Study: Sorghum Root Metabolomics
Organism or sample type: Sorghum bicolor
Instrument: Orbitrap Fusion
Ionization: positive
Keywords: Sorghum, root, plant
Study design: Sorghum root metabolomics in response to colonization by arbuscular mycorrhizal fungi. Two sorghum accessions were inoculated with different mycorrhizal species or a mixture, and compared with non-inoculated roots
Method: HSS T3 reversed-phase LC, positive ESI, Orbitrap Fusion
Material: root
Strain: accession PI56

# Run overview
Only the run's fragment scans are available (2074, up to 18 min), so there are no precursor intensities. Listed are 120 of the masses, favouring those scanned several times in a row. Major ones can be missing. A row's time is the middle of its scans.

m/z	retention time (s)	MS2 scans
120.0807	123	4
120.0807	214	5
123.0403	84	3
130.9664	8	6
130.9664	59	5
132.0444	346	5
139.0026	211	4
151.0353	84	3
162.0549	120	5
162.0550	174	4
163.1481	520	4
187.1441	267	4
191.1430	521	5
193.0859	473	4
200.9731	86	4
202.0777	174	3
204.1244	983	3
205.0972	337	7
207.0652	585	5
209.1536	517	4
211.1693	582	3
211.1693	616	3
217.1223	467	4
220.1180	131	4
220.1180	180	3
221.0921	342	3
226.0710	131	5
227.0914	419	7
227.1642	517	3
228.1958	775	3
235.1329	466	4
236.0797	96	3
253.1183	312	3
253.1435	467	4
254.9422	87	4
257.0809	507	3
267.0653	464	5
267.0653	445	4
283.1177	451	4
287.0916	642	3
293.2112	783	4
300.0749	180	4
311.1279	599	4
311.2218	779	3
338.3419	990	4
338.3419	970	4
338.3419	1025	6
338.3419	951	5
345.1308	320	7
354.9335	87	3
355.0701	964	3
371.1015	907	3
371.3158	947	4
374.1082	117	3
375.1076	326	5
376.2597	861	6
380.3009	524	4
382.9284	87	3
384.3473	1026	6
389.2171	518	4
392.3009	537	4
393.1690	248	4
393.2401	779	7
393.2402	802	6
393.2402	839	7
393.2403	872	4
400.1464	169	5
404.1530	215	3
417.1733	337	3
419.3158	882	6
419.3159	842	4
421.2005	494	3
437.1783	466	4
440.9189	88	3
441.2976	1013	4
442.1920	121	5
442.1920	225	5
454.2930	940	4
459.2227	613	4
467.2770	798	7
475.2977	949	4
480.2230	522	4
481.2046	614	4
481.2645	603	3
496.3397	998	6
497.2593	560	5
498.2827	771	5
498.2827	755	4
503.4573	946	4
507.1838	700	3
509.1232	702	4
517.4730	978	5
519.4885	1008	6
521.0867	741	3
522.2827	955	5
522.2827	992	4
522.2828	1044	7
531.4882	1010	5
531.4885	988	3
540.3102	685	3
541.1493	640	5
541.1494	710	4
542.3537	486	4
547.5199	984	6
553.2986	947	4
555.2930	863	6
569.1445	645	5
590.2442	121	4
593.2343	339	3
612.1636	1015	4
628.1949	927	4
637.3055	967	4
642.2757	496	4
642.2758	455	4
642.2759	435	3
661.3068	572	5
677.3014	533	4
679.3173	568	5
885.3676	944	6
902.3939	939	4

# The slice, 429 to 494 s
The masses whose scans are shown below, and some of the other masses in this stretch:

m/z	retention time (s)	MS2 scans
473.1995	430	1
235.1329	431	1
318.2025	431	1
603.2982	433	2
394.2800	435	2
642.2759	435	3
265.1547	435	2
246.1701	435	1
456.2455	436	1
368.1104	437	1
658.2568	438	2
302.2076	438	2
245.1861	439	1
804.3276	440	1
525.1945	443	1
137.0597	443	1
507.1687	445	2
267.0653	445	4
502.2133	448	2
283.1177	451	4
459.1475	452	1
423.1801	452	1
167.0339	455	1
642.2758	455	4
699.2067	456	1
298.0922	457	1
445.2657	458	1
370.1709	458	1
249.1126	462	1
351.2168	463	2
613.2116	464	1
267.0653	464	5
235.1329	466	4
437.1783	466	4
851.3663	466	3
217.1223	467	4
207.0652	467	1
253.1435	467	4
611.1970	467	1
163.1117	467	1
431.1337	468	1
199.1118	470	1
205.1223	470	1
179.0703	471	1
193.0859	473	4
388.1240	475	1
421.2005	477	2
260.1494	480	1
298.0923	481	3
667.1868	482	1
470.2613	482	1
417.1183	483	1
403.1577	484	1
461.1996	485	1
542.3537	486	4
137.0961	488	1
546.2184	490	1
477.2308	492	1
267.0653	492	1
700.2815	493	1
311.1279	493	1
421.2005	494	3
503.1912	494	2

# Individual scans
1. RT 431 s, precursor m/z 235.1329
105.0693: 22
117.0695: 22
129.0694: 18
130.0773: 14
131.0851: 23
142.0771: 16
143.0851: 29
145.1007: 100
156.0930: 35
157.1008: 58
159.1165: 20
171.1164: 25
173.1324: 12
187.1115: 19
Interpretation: Ion C14H19O3+, likely [M+H]+ of C14H18O3; structure open.
Possible structures for C14H18O3 [M+H]+ (probability): 7% Pterosin G, Cc1cc2c(c(C)c1CCO)C(=O)C(CO)C2; 4% CC1=CC2CC(C)(C)C(O)C2C2=C1COC2=O; 89% other
Peak assignments: 105.0693 C8H9+; 117.0695 C9H9+; 129.0694 C10H9+; 130.0773 C10H10+•; 131.0851 C10H11+; 142.0771 C11H10+•; 143.0851 C11H11+ (loss of C3H8O3); 145.1007 C11H13+ (loss of C3H6O3); 156.0930 C12H12+•; 157.1008 C12H13+ (loss of C2H6O3); 159.1165 C12H15+ (loss of C2H4O3); 171.1164 C13H15+ (loss of CH2O2 + H2O); 173.1324 C13H17+ (loss of CH2O3); 187.1115 C13H15O+ (loss of CH4O2)

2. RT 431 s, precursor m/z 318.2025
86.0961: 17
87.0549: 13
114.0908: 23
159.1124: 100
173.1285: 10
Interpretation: Ion C14H28N3O5+, likely [M+H]+ of C14H27N3O5; structure open.
Possible structures for C14H27N3O5 [M+H]+ (probability): 9% Ser-Val-Leu, CC(C)CC(NC(=O)C(NC(=O)C(N)CO)C(C)C)C(=O)O; 4% Leu-Ser-Val, CC(C)CC(N)C(=O)NC(CO)C(=O)NC(C(=O)O)C(C)C; 87% other
Peak assignments: 86.0961 C5H12N+; 87.0549 C3H7N2O+; 114.0908 C6H12NO+; 159.1124 C7H15N2O2+; 173.1285 C8H17N2O2+

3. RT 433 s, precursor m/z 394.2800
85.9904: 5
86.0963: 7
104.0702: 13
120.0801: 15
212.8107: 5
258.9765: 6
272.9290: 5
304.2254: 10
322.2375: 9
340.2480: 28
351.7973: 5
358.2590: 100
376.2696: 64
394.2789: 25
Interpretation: Ion C19H40NO7+, likely [M+H]+ of C19H39NO7; structure open.

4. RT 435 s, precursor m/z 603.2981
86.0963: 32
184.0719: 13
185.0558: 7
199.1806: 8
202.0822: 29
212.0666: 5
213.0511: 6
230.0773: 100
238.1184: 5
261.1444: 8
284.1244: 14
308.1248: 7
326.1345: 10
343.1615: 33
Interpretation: Ion C25H43N6O11+, likely [M+H]+ of C25H42N6O11; structure open. Likely class: Carboxylic acids and derivatives.
Peak assignments: 86.0963 C5H12N+; 184.0719 C7H10N3O3+; 199.1806 C11H23N2O+; 202.0822 C7H12N3O4+; 212.0666 C8H10N3O4+; 213.0511 C9H5N6O+; 230.0773 C8H12N3O5+; 238.1184 C11H16N3O3+; 284.1244 C14H20O6+•; 343.1615 C16H25NO7+•

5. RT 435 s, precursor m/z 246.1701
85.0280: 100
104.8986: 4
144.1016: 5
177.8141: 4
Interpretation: Composition C12H24NO4+; not identified further.
Peak assignments: 85.0280 C4H5O2+; 144.1016 C7H14NO2+

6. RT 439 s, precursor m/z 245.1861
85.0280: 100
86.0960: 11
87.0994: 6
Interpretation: Composition C12H25N2O3+; not identified further.
Peak assignments: 85.0280 C4H5O2+; 86.0960 C5H12N+

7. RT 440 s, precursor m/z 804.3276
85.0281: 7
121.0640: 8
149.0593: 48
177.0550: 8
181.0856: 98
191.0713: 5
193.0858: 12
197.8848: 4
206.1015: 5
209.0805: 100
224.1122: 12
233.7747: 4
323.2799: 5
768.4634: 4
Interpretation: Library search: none. No confident formula. Small ions: 121.0640 C8H9O+, 85.0281 C4H5O2+.

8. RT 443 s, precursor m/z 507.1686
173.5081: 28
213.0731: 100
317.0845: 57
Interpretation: Best ion formula, uncertain: C19H32NaO14+. This scan alone may not settle the call.
Peak assignments: 213.0731 C8H14NaO5+

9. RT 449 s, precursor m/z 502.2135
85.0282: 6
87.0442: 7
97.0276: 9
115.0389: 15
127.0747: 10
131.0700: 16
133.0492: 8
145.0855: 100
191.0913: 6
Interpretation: Ion C19H36NO14+, likely [M+NH4]+ of C19H32O14; structure open.
Peak assignments: 85.0282 C4H5O2+; 87.0442 C4H7O2+; 97.0276 C5H5O2+; 115.0389 C5H7O3+; 127.0747 C7H11O2+; 131.0700 C6H11O3+; 133.0492 C5H9O4+; 145.0855 C7H13O3+; 191.0913 C8H15O5+

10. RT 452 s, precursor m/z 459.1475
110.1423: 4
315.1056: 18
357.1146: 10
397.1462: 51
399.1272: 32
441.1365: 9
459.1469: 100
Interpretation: Ion C18H28NaO12+, likely [M+Na]+ of C18H28O12; structure open.
Peak assignments: 315.1056 C14H19O8+; 357.1146 C14H22NaO9+; 397.1462 C17H26NaO9+ (loss of CH2O3); 399.1272 C18H23O10+; 441.1365 C18H26NaO11+ (loss of H2O); 459.1469 precursor

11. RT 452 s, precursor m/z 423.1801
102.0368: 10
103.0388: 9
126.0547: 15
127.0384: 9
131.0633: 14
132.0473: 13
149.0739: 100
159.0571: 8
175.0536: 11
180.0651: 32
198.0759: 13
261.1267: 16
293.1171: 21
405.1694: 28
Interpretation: Ion C17H31N2O8S+, likely [M+H]+ of C17H30N2O8S; structure open.
Possible structures for C17H30N2O8S [M+H]+ (probability): 11% CC(C)(CO)C(O)C(=O)NCCC(=O)NCCSC(=O)CC(O)CCC(=O)O; 5% CC(O)(CC(=O)O)CC(=O)SCCNC(=O)CCNC(=O)C(O)C(C)(C)CO (in silico); 84% other
Peak assignments: 102.0368 C4H8NS+; 103.0388 C4H7O3+; 126.0547 C6H8NO2+; 127.0384 C6H7O3+; 131.0633 C5H11N2S+; 132.0473 C5H10NOS+; 149.0739 C5H13N2OS+; 180.0651 C9H10NO3+; 198.0759 C9H12NO4+; 261.1267 C11H21N2O3S+

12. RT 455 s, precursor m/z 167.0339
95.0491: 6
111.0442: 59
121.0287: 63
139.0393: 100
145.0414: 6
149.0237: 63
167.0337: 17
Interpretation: Ion C8H7O4+, likely [M+H]+ of C8H6O4; structure open.
Possible structures for C8H6O4 [M+H]+ (probability): 46% 4,5-dihydroxyphthalaldehyde, O=Cc1cc(O)c(O)cc1C=O; 3% 2-(3,4-dioxocyclohexa-1,5-dien-1-yl)acetic acid, O=C(O)CC1=CC(=O)C(=O)C=C1; 51% other
Peak assignments: 95.0491 C6H7O+ (loss of C2O3); 111.0442 C6H7O2+ (loss of C2O2); 121.0287 C7H5O2+ (loss of CH2O2); 139.0393 C7H7O3+ (loss of CO); 149.0237 C8H5O3+ (loss of H2O); 167.0337 precursor

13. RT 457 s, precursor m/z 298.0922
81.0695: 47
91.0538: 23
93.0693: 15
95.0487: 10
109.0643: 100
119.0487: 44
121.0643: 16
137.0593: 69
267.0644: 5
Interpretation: Composition C13H16NO7+; not identified further. Likely class: Carboxylic acids and derivatives.
Peak assignments: 81.0695 C6H9+; 91.0538 C7H7+; 93.0693 C7H9+; 95.0487 C6H7O+; 109.0643 C7H9O+; 119.0487 C8H7O+; 121.0643 C8H9O+; 137.0593 C8H9O2+

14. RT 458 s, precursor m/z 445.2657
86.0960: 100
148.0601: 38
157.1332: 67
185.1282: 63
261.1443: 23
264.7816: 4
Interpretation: Ion C20H37N4O7+, likely [M+H]+ of C20H36N4O7; structure open.
Peak assignments: 86.0960 C5H12N+; 148.0601 C5H10NO4+; 157.1332 C8H17N2O+; 185.1282 C9H17N2O2+; 261.1443 C11H21N2O5+

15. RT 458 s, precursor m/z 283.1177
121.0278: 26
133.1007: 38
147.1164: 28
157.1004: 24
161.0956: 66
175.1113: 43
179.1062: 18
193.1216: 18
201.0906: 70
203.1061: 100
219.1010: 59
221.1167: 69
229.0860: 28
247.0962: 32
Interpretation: Composition C14H19O6+; not identified further.
Peak assignments: 121.0278 C7H5O2+; 133.1007 C10H13+; 147.1164 C11H15+; 157.1004 C12H13+; 161.0956 C11H13O+; 175.1113 C12H15O+; 179.1062 C11H15O2+; 193.1216 C12H17O2+ (loss of C2H2O4); 201.0906 C13H13O2+; 203.1061 C13H15O2+ (loss of CH4O4); 219.1010 C13H15O3+ (loss of CH2O2 + H2O); 221.1167 C13H17O3+ (loss of CH2O3); 229.0860 C14H13O3+ (loss of 3 H2O); 247.0962 C14H15O4+ (loss of 2 H2O)

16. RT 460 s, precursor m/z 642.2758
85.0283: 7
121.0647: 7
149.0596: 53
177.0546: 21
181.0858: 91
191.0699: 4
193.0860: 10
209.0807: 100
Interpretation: Ion C30H44NO14+, likely [M+NH4]+ of C30H40O14; structure open.
Peak assignments: 85.0283 C4H5O2+; 121.0647 C8H9O+; 149.0596 C9H9O2+; 177.0546 C10H9O3+; 181.0858 C10H13O3+; 191.0699 C11H11O3+; 193.0860 C11H13O3+; 209.0807 C11H13O4+

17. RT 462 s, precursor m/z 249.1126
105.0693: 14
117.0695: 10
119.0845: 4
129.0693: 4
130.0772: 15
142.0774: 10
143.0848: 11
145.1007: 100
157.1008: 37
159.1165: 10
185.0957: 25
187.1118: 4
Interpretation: Ion C14H17O4+, likely [M+H]+ of C14H16O4; structure open.
Peak assignments: 105.0693 C8H9+; 117.0695 C9H9+; 119.0845 C9H11+; 129.0693 C10H9+; 130.0772 C10H10+•; 143.0848 C11H11+; 145.1007 C11H13+; 157.1008 C12H13+ (loss of C2H4O4); 159.1165 C12H15+ (loss of C2H2O4); 185.0957 C13H13O+ (loss of CH2O2 + H2O); 187.1118 C13H15O+ (loss of CH2O3)

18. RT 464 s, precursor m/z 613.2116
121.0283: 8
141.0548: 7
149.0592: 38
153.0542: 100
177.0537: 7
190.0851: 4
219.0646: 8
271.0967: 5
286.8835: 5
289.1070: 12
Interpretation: Ion C28H37O15+, likely [M+H]+ of C28H36O15; structure open. Likely class: Flavonoids.
Peak assignments: 121.0283 C7H5O2+; 141.0548 C7H9O3+; 149.0592 C9H9O2+; 153.0542 C8H9O3+; 177.0537 C10H9O3+; 219.0646 C12H11O4+; 289.1070 C16H17O5+

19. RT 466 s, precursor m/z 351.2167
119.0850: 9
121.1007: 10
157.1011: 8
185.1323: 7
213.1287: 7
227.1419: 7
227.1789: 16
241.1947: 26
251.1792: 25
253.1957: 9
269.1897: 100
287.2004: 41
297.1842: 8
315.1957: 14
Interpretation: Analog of 7beta,18-Dihydroxykaurenolide (C=C1CC23CC1CCC2C1(C)CCCC2(CO)C(=O)OC(C21)C3O); mass difference +18.0106, +H2O. That gives C20H31O5+. Treat the relationship as a lead only.
Peak assignments: 119.0850 C9H11+; 121.1007 C9H13+; 157.1011 C12H13+; 185.1323 C14H17+; 227.1789 C17H23+; 241.1947 C18H25+; 251.1792 C19H23+; 269.1897 C19H25O+; 287.2004 C19H27O2+ (loss of CH2O2 + H2O)

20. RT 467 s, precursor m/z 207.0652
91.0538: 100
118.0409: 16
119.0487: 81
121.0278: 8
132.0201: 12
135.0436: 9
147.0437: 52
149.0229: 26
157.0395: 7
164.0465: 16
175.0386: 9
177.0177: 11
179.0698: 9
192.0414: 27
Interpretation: Putatively Sinapic acid (C11H12O5, [M+H-H2O]+): COc1cc(C=CC(=O)O)cc(OC)c1O.
Peak assignments: 91.0538 C7H7+ benzyl/tropylium; 118.0409 C8H6O+•; 119.0487 C8H7O+ (loss of C3H4O3); 121.0278 C7H5O2+ (loss of C4H6O2); 135.0436 C8H7O2+ (loss of C3H4O2); 147.0437 C9H7O2+ coumaroyl acylium; 149.0229 C8H5O3+ (loss of C3H6O); 164.0465 C9H8O3+•; 175.0386 C10H7O3+ (loss of CH4O); 177.0177 C9H5O4+ (loss of C2H6); 179.0698 C10H11O3+ (loss of CO); 192.0414 C10H8O4+•

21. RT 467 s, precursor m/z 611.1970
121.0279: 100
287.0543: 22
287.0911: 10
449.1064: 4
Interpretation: Composition C28H35O15+; not identified further.
Peak assignments: 121.0279 C7H5O2+; 287.0543 C15H11O6+; 287.0911 C16H15O5+; 449.1064 C21H21O11+

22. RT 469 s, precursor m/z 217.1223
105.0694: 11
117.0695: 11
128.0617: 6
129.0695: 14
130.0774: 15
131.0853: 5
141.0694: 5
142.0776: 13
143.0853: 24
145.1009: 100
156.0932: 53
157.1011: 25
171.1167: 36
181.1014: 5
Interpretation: Composition C14H17O2+; not identified further.
Peak assignments: 105.0694 C8H9+; 117.0695 C9H9+; 129.0695 C10H9+ (loss of C4H8O2); 130.0774 C10H10+•; 131.0853 C10H11+ (loss of C4H6O2); 141.0694 C11H9+ (loss of C3H8O2); 142.0776 C11H10+•; 143.0853 C11H11+ (loss of C3H6O2); 145.1009 C11H13+ (loss of C3H4O2); 156.0932 C12H12+•; 157.1011 C12H13+ (loss of C2H4O2); 171.1167 C13H15+ (loss of CH2O2); 181.1014 C14H13+ (loss of 2 H2O)

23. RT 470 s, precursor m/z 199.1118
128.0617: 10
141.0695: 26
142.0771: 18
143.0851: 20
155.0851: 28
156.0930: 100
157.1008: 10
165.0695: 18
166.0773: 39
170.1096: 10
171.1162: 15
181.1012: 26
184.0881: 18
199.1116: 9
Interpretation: Composition C14H15O+; not identified further.
Peak assignments: 128.0617 C10H8+•; 141.0695 C11H9+ (loss of C3H6O); 142.0771 C11H10+•; 143.0851 C11H11+ (loss of C3H4O); 155.0851 C12H11+ (loss of C2H4O); 156.0930 C12H12+•; 157.1008 C12H13+ (loss of C2H2O); 165.0695 C13H9+; 166.0773 C13H10+•; 171.1162 C13H15+ (loss of CO); 181.1012 C14H13+ (loss of H2O); 184.0881 C13H12O+•; 199.1116 precursor

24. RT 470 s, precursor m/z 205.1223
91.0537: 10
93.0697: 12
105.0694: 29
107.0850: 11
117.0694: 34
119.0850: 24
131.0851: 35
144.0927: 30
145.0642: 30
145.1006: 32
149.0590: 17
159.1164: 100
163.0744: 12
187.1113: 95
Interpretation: Composition C13H17O2+; not identified further.
Peak assignments: 91.0537 C7H7+; 93.0697 C7H9+; 105.0694 C8H9+; 107.0850 C8H11+ (loss of C5H6O2); 117.0694 C9H9+ (loss of C4H8O2); 119.0850 C9H11+ (loss of C4H6O2); 131.0851 C10H11+ (loss of C3H6O2); 144.0927 C11H12+•; 145.0642 C10H9O+ (loss of C3H8O); 145.1006 C11H13+ (loss of C2H4O2); 149.0590 C9H9O2+ (loss of C4H8); 159.1164 C12H15+ (loss of CH2O2); 163.0744 C10H11O2+ (loss of C3H6); 187.1113 C13H15O+ (loss of H2O)

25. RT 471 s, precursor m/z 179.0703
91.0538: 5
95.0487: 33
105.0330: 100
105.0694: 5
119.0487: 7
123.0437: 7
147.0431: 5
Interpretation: Composition C10H11O3+; not identified further.
Peak assignments: 91.0538 C7H7+ (loss of C3H4O3); 95.0487 C6H7O+ (loss of C4H4O2); 105.0330 C7H5O+ (loss of C3H6O2); 105.0694 C8H9+ (loss of C2H2O3); 119.0487 C8H7O+ (loss of C2H4O2); 123.0437 C7H7O2+ (loss of C3H4O); 147.0431 C9H7O2+ (loss of CH4O)

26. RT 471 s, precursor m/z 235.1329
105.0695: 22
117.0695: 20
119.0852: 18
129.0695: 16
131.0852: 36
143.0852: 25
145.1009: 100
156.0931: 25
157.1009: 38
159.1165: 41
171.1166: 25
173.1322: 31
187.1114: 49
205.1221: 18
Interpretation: Level 3: related to the [M+H-H2O]+ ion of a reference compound, C=C1C(=O)OC2C1CCC(C)C(CCC(=O)O)C2(C)O, with -CH2O (-30.0106 Da). Ion formula C14H19O3+. The scaffold is a hypothesis.
Peak assignments: 105.0695 C8H9+; 117.0695 C9H9+; 119.0852 C9H11+; 129.0695 C10H9+; 131.0852 C10H11+; 143.0852 C11H11+ (loss of C3H8O3); 145.1009 C11H13+ (loss of C3H6O3); 156.0931 C12H12+•; 157.1009 C12H13+ (loss of C2H6O3); 159.1165 C12H15+ (loss of C2H4O3); 171.1166 C13H15+ (loss of CH2O2 + H2O); 173.1322 C13H17+ (loss of CH2O3); 187.1114 C13H15O+ (loss of CH4O2)

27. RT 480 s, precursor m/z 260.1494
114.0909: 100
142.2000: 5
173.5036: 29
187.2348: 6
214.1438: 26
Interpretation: Ion C12H22NO5+, likely [M+H]+ of C12H21NO5; structure open. Likely class: Carboxylic acids and derivatives.
Peak assignments: 114.0909 C6H12NO+; 214.1438 C11H20NO3+ (loss of CH2O2)

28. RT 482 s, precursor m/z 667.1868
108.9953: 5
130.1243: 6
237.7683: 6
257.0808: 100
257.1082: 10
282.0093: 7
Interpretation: Best ion formula, uncertain: C30H35O17+.
Peak assignments: 257.0808 C15H13O4+

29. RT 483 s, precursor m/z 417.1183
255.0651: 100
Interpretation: Composition C21H21O9+; not identified further.
Possible structures for C21H20O9 [M+H]+ (probability): 14% Daidzin, O=c1c(-c2ccc(O)cc2)coc2cc(OC3OC(CO)C(O)C(O)C3O)ccc12; 86% other
Peak assignments: 255.0651 C15H11O4+

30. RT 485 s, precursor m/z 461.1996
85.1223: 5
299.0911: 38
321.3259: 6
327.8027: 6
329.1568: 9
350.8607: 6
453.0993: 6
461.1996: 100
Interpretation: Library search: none. Formula candidates: C25H33O6S+, score 0.16. Precursor loses C5H8O4 to 329.1568.

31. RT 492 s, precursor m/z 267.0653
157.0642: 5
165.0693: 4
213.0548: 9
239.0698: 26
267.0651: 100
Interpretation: Ion C16H11O4+, likely [M+H]+ of C16H10O4; structure open.
Peak assignments: 165.0693 C13H9+; 213.0548 C13H9O3+ (loss of C3H2O); 239.0698 C15H11O3+ (loss of CO); 267.0651 precursor

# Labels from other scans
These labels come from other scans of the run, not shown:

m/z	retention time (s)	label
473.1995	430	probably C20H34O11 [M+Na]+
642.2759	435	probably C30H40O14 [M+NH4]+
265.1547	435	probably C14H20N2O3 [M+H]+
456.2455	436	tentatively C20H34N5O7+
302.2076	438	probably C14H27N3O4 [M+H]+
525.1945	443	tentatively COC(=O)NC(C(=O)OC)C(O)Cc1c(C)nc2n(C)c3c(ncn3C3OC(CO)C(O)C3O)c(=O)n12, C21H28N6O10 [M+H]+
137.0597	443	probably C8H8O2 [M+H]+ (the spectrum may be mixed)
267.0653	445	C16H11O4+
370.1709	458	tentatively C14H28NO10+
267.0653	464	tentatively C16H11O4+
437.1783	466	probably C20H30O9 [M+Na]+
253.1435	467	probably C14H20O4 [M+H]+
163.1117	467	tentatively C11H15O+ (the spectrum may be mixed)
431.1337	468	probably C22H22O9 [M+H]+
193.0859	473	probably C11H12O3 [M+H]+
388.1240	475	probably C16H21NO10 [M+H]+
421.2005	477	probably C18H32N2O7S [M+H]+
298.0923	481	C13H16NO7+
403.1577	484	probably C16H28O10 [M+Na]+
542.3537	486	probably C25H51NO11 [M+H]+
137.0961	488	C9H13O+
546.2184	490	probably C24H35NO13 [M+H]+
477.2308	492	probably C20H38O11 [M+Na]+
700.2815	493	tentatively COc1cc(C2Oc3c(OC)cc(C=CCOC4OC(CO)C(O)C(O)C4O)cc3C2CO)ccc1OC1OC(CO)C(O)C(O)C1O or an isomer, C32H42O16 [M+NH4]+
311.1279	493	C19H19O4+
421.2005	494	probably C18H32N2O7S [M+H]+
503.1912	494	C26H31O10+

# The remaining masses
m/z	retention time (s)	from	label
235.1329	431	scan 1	probably C14H18O3 [M+H]+
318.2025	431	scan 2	probably C14H27N3O5 [M+H]+
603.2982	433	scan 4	probably C25H42N6O11 [M+H]+
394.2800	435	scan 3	probably C19H39NO7 [M+H]+
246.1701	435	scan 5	C12H24NO4+
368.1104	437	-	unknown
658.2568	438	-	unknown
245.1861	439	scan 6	C12H25N2O3+
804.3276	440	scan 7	unknown
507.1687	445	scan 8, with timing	probably [M+Na]+ of the molecule that gives 502.2133 (C19H32O14)
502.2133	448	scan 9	probably C19H32O14 [M+NH4]+
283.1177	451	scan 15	C14H19O6+
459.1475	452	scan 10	probably C18H28O12 [M+Na]+
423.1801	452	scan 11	probably C17H30N2O8S [M+H]+
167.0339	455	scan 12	probably C8H6O4 [M+H]+
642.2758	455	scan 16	probably C30H40O14 [M+NH4]+
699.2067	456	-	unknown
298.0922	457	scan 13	C13H16NO7+
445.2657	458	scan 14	probably C20H36N4O7 [M+H]+
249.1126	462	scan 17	probably C14H16O4 [M+H]+
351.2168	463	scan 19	C20H31O5+
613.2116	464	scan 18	probably C28H36O15 [M+H]+
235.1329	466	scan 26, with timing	probably [M+H-H2O]+ of the molecule that gives 253.1435 (C14H20O4)
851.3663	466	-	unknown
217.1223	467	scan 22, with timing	probably [M+H-2H2O]+ of the molecule that gives 253.1435 (C14H20O4)
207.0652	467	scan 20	putatively Sinapic acid, C11H12O5 [M+H-H2O]+
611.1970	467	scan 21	C28H35O15+
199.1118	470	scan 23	C14H15O+
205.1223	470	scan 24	C13H17O2+
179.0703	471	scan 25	C10H11O3+
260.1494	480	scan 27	probably C12H21NO5 [M+H]+
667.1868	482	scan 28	tentatively C30H35O17+
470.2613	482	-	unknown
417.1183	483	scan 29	C21H21O9+
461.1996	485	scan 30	unknown
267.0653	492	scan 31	probably C16H10O4 [M+H]+

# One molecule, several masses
- At 448 s, 2 masses probably come from one molecule, C19H32O14: 502.2133 [M+NH4]+ and 507.1687 [M+Na]+.
- At 467 s, 3 masses probably come from one molecule, C14H20O4: 253.1435 [M+H]+, 235.1329 [M+H-H2O]+ and 217.1223 [M+H-2H2O]+.